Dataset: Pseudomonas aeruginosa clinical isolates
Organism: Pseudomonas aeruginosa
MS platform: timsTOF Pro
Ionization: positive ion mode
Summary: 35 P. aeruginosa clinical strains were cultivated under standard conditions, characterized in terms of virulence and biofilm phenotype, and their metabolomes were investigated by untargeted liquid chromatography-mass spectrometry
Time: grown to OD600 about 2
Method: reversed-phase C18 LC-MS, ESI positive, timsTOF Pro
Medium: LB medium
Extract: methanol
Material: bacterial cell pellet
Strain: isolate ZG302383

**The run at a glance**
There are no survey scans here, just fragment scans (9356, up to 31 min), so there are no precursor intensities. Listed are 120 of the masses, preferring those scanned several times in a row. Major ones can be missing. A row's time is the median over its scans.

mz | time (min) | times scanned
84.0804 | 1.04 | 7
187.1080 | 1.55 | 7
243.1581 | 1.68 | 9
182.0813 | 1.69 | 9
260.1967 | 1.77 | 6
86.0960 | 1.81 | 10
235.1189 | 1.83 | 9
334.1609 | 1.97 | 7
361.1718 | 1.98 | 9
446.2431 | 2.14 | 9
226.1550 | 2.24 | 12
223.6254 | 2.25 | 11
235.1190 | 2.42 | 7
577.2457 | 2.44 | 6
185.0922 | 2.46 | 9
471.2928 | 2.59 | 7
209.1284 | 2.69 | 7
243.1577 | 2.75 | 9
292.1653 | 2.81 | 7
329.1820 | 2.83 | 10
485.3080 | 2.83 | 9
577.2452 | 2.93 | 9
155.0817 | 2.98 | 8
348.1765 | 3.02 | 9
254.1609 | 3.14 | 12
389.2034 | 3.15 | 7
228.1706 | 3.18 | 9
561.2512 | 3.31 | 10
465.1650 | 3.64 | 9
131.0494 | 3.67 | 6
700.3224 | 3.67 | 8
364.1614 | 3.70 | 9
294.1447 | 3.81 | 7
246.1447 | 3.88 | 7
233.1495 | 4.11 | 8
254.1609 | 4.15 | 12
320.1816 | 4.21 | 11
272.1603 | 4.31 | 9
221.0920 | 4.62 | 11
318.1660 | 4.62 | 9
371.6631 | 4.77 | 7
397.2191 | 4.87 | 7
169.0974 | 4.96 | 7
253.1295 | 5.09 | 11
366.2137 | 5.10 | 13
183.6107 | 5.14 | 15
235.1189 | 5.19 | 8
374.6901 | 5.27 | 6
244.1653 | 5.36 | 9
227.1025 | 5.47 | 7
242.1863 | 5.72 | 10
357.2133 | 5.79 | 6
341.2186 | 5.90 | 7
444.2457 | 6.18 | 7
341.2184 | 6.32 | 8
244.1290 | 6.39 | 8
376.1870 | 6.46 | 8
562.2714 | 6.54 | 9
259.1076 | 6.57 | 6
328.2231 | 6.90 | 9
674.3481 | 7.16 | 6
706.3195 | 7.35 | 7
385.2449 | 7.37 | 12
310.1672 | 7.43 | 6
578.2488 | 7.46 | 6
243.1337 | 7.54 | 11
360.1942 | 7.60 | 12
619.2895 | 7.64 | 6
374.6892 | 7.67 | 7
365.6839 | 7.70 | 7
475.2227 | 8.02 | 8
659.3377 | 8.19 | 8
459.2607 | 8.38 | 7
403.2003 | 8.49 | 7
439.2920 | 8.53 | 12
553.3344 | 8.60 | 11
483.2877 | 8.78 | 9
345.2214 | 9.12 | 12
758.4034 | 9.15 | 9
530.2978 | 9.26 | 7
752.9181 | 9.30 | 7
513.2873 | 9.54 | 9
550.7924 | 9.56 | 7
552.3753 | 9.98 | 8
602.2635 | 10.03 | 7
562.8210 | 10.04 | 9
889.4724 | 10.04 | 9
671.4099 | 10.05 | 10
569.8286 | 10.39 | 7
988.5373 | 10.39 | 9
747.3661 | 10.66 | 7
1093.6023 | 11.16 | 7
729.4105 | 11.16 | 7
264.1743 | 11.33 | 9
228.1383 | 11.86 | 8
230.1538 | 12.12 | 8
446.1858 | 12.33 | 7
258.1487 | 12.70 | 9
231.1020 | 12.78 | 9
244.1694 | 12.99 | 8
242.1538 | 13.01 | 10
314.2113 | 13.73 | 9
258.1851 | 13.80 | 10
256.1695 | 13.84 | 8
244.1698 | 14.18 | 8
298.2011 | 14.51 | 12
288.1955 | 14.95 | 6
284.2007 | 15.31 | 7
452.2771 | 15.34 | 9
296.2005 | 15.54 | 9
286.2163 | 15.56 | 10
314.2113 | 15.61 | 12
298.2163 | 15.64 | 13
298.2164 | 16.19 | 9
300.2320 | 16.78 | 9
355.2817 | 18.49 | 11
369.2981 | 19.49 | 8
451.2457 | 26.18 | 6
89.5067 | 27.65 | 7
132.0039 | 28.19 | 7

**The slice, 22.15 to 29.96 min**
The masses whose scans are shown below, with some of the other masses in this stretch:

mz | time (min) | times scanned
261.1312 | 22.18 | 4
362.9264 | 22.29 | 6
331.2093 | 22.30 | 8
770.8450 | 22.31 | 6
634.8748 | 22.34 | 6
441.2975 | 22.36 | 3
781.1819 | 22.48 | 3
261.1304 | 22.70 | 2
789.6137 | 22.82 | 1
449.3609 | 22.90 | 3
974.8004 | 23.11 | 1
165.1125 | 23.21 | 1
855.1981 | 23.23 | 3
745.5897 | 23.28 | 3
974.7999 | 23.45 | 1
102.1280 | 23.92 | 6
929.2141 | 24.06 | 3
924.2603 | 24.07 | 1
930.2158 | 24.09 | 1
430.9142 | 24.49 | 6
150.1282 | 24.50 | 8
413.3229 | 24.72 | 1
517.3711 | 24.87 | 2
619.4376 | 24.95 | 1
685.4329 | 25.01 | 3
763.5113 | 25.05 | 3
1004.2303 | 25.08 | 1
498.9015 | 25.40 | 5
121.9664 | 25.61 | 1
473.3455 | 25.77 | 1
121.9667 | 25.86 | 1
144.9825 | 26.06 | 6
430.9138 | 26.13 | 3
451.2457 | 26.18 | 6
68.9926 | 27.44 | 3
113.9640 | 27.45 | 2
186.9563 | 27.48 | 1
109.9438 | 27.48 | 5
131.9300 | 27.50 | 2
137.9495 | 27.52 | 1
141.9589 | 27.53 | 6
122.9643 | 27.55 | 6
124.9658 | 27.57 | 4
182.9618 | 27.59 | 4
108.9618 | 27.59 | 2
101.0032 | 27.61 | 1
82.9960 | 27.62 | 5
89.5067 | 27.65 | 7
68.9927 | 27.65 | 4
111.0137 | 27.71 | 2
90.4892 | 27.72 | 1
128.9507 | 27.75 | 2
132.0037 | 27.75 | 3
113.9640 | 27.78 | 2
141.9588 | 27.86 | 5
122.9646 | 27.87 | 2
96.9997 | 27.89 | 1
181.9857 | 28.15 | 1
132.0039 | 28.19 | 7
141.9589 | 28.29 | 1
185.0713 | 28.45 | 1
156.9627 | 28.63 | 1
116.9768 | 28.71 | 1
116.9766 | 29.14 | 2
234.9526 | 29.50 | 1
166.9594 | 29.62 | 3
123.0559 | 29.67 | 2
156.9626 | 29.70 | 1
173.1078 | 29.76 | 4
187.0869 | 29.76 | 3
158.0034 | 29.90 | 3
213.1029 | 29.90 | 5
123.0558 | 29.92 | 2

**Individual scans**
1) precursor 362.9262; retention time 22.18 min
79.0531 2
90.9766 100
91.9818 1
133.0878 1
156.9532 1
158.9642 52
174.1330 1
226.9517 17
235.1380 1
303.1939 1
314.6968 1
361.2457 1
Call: Likely salt cluster ion.

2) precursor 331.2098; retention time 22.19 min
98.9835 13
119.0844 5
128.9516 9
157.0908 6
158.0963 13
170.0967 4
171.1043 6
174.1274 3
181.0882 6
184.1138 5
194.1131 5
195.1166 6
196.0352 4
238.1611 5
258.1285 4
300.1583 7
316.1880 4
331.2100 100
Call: By mass alone: 174.1274 C12H16N+. No formula scored well. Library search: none.

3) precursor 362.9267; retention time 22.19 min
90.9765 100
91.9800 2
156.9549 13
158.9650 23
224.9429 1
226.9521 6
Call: Likely salt cluster ion.

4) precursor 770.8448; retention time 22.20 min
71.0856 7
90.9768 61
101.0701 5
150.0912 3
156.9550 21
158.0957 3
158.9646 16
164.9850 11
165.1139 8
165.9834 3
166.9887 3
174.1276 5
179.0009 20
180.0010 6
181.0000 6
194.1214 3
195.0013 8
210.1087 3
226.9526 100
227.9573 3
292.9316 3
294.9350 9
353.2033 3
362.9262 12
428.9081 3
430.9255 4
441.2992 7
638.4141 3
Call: Reads as salt cluster ion (C8H15O23P2Na10+).

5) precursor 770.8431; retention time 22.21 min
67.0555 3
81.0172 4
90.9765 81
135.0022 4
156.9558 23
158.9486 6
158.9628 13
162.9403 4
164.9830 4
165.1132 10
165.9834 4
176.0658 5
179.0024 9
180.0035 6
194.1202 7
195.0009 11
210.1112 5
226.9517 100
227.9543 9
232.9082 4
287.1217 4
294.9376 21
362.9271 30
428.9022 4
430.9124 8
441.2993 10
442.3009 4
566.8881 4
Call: Reads as salt cluster ion (C8H15O23P2Na10+).

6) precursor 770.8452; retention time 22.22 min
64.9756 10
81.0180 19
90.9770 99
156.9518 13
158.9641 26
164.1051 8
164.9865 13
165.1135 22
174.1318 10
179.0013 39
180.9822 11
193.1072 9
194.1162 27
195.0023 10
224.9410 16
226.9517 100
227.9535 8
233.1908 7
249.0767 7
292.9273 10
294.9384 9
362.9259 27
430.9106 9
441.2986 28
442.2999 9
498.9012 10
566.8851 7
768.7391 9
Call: Likely salt cluster ion. A better scan would help confirm this.

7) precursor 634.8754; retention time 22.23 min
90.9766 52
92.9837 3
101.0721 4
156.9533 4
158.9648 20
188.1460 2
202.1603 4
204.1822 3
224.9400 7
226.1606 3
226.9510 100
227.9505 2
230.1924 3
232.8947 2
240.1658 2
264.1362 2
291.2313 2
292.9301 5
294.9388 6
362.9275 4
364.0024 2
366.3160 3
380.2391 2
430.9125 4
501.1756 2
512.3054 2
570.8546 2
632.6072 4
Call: Likely salt cluster ion.

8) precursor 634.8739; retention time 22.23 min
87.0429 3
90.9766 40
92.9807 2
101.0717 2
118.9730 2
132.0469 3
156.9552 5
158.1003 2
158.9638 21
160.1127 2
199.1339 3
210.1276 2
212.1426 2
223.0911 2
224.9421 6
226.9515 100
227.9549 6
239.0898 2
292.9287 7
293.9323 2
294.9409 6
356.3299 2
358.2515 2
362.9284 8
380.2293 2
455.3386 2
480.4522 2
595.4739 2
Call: Likely salt cluster ion.

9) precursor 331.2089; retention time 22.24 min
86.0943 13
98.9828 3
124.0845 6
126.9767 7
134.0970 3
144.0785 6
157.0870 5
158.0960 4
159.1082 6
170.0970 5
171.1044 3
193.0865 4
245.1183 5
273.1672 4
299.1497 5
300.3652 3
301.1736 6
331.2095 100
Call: No formula scored well. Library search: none.

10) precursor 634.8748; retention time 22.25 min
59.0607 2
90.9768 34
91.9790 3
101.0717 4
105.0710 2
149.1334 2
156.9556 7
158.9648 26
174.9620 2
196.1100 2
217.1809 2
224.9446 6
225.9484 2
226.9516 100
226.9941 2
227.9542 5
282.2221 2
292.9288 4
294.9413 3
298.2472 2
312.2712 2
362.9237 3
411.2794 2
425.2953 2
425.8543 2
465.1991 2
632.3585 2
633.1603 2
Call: Likely salt cluster ion.

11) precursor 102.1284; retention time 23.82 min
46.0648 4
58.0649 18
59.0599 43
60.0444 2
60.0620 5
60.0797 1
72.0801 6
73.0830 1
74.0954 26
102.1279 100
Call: By mass alone: 58.0649 C3H8N+, 46.0648 C2H8N+. No formula scored well. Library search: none.

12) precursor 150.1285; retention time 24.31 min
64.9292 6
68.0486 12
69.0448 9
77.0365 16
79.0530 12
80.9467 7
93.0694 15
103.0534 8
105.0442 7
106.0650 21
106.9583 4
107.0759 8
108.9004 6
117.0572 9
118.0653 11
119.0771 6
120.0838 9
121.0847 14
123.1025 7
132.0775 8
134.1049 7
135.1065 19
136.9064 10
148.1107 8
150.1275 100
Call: Ion formula probably C10H16N+. A better scan would help confirm this.

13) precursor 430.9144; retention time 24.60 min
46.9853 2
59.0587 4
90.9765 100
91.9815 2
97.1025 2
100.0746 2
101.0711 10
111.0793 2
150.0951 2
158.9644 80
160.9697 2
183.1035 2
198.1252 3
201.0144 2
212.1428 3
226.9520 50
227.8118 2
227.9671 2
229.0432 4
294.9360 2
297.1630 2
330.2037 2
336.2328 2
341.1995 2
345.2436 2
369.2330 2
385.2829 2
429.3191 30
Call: Likely salt cluster ion.

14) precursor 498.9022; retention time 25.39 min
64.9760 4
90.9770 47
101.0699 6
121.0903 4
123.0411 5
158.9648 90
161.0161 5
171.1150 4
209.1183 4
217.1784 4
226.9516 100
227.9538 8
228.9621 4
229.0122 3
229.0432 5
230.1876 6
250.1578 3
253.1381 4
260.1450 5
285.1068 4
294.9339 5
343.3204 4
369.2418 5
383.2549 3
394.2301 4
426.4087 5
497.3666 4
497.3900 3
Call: Likely salt cluster ion.

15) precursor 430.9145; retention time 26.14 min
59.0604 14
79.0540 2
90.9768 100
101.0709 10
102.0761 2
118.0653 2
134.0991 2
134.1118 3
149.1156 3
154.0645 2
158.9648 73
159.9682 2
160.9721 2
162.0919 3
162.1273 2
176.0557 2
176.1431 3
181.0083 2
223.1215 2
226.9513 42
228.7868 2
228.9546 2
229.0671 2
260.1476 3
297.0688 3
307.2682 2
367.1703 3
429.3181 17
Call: Likely salt cluster ion.

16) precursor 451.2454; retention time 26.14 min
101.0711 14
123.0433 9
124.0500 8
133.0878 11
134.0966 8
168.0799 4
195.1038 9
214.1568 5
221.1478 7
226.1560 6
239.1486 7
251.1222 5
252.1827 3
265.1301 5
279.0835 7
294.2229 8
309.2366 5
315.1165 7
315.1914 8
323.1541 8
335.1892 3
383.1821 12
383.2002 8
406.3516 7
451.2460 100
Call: By mass alone: 134.0966 C9H12N+, 124.0500 C5H6N3O+, 101.0711 C4H9N2O+. No formula scored well. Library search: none.

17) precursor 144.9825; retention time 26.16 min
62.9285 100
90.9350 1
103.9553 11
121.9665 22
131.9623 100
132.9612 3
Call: Likely inorganic or metal-containing ion.

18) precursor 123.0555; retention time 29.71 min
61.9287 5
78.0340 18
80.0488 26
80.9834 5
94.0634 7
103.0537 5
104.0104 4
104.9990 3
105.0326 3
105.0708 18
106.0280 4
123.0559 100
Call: Ion formula probably C6H7N2O+. A better scan would help confirm this.

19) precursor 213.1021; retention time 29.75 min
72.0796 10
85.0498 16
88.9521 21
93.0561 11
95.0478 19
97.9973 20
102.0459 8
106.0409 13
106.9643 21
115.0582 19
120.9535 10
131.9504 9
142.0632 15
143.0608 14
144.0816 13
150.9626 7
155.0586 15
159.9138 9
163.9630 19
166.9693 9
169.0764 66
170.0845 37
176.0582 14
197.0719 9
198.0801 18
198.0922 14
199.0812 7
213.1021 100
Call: Likely formula C13H12N2O ([M+H]+, ion C13H13N2O+).

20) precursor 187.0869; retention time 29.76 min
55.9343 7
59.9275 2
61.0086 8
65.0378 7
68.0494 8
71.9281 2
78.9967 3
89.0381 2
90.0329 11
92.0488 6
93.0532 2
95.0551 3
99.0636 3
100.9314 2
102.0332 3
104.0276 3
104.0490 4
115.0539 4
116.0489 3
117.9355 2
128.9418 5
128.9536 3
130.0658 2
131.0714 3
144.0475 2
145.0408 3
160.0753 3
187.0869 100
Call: Ion formula probably C11H11N2O+. A better scan would help confirm this.

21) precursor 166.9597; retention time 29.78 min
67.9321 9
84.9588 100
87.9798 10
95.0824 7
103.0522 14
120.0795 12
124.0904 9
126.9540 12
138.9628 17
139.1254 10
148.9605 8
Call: Likely inorganic or metal-containing ion. A better scan would help confirm this.

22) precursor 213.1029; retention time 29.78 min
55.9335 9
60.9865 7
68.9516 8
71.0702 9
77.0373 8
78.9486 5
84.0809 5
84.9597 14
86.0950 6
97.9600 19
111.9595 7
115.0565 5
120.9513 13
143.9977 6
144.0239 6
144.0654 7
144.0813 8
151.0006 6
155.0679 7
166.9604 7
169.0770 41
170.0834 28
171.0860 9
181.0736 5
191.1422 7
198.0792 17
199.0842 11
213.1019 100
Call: Likely formula C13H12N2O ([M+H]+, ion C13H13N2O+).

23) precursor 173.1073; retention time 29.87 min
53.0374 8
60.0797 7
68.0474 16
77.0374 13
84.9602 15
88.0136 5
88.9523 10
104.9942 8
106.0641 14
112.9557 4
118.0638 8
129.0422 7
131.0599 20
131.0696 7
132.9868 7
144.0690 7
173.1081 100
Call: Ion formula probably C11H13N2+.

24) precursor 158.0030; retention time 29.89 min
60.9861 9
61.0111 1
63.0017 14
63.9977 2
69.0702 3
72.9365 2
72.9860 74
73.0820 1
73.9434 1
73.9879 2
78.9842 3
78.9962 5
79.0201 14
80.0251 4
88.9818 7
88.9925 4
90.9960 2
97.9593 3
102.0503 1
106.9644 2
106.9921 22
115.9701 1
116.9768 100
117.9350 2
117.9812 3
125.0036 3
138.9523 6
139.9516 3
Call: Likely inorganic or metal-containing ion.

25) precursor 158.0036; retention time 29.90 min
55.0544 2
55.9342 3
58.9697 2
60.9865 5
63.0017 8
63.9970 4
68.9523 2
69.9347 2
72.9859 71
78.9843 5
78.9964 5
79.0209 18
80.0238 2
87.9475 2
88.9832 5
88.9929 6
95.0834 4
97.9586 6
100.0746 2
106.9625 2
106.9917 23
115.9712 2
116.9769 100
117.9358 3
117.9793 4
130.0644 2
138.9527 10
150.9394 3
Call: Likely inorganic or metal-containing ion.

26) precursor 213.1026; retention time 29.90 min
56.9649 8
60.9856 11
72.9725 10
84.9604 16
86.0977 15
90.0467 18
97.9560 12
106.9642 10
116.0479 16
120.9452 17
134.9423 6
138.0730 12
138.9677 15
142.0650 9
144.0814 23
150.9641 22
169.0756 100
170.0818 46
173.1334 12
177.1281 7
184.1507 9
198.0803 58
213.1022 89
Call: [M+H]+ of C13H12N2O; a weak lead is Harmine, COc1ccc2c(c1)[nH]c1c(C)nccc12 or something close to it.

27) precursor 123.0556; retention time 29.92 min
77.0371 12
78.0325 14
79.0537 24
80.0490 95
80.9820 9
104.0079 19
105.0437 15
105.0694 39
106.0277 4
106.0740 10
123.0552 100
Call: Composition C6H7N2O+; not identified further. A better scan would help confirm this.

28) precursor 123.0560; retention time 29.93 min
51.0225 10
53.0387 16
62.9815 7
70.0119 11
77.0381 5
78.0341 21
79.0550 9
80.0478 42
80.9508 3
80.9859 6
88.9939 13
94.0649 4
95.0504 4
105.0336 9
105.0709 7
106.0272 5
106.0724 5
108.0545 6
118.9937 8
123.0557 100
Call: Mass differences fit CH3NO to 78.0341. By mass alone: 79.0550 C6H7+, 78.0341 C5H4N+, 77.0381 C6H5+, 53.0387 C4H5+, 51.0225 C4H3+. No formula scored well. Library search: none.

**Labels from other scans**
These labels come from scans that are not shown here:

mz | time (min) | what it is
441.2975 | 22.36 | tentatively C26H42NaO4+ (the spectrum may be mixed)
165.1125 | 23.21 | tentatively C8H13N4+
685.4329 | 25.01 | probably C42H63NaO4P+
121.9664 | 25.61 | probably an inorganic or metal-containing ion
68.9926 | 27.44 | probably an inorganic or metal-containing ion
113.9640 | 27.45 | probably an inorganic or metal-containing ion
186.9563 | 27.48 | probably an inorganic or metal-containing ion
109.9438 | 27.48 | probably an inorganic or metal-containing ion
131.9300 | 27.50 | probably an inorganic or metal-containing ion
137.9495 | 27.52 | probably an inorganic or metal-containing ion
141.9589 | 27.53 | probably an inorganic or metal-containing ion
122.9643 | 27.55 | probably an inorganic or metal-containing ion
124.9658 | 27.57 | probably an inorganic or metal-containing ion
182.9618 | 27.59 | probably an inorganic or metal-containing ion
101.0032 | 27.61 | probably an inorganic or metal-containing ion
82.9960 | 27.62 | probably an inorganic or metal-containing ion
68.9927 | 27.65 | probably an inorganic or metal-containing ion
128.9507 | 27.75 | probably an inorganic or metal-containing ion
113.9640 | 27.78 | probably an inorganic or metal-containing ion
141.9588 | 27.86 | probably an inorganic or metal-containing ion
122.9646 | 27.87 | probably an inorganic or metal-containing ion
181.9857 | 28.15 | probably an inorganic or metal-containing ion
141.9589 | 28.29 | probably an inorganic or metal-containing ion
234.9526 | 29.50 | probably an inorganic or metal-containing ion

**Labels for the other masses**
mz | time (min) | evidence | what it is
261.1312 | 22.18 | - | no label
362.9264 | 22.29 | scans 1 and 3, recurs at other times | probably a salt cluster ion (perhaps background, or a peak's tail)
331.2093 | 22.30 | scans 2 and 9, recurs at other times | no label (perhaps background, or a peak's tail)
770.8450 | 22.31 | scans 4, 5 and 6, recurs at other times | probably a salt cluster ion (perhaps background, or a peak's tail)
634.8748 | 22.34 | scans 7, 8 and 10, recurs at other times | probably a salt cluster ion (perhaps background, or a peak's tail)
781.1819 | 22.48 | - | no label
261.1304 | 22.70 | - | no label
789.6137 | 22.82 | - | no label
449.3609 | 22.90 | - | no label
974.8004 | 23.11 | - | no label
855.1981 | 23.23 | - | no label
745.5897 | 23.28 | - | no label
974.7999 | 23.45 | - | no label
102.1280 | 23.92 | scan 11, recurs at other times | no label (perhaps background, or a peak's tail)
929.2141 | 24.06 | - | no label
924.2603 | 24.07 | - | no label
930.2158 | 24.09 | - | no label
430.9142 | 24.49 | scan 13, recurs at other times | probably a salt cluster ion (perhaps background, or a peak's tail)
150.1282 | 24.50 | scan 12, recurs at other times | tentatively C10H16N+ (perhaps background, or a peak's tail)
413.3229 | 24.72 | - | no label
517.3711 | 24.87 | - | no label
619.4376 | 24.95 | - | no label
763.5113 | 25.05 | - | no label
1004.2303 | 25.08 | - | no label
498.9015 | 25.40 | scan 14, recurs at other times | probably a salt cluster ion (perhaps background, or a peak's tail)
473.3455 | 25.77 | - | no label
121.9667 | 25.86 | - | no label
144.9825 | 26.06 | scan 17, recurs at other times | probably an inorganic or metal-containing ion (perhaps background, or a peak's tail)
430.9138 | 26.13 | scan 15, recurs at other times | probably a salt cluster ion (perhaps background, or a peak's tail)
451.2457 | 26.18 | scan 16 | no label
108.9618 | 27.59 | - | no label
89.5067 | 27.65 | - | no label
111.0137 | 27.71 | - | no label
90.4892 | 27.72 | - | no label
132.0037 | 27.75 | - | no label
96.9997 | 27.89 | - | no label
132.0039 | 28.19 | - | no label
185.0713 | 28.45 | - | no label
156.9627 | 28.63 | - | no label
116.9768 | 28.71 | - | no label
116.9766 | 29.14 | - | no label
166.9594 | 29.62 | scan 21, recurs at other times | probably an inorganic or metal-containing ion (perhaps background, or a peak's tail)
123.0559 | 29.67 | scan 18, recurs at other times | tentatively C6H7N2O+ (perhaps background, or a peak's tail)
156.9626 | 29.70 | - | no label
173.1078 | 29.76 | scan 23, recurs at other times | tentatively C11H13N2+ (perhaps background, or a peak's tail)
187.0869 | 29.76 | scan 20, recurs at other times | tentatively C11H11N2O+ (perhaps background, or a peak's tail)
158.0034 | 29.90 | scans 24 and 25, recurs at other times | probably an inorganic or metal-containing ion (perhaps background, or a peak's tail)
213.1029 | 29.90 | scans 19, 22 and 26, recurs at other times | tentatively Harmine or an isomer, C13H12N2O [M+H]+ (perhaps background, or a peak's tail)
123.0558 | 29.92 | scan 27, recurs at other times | probably C6H7N2O+ (perhaps background, or a peak's tail)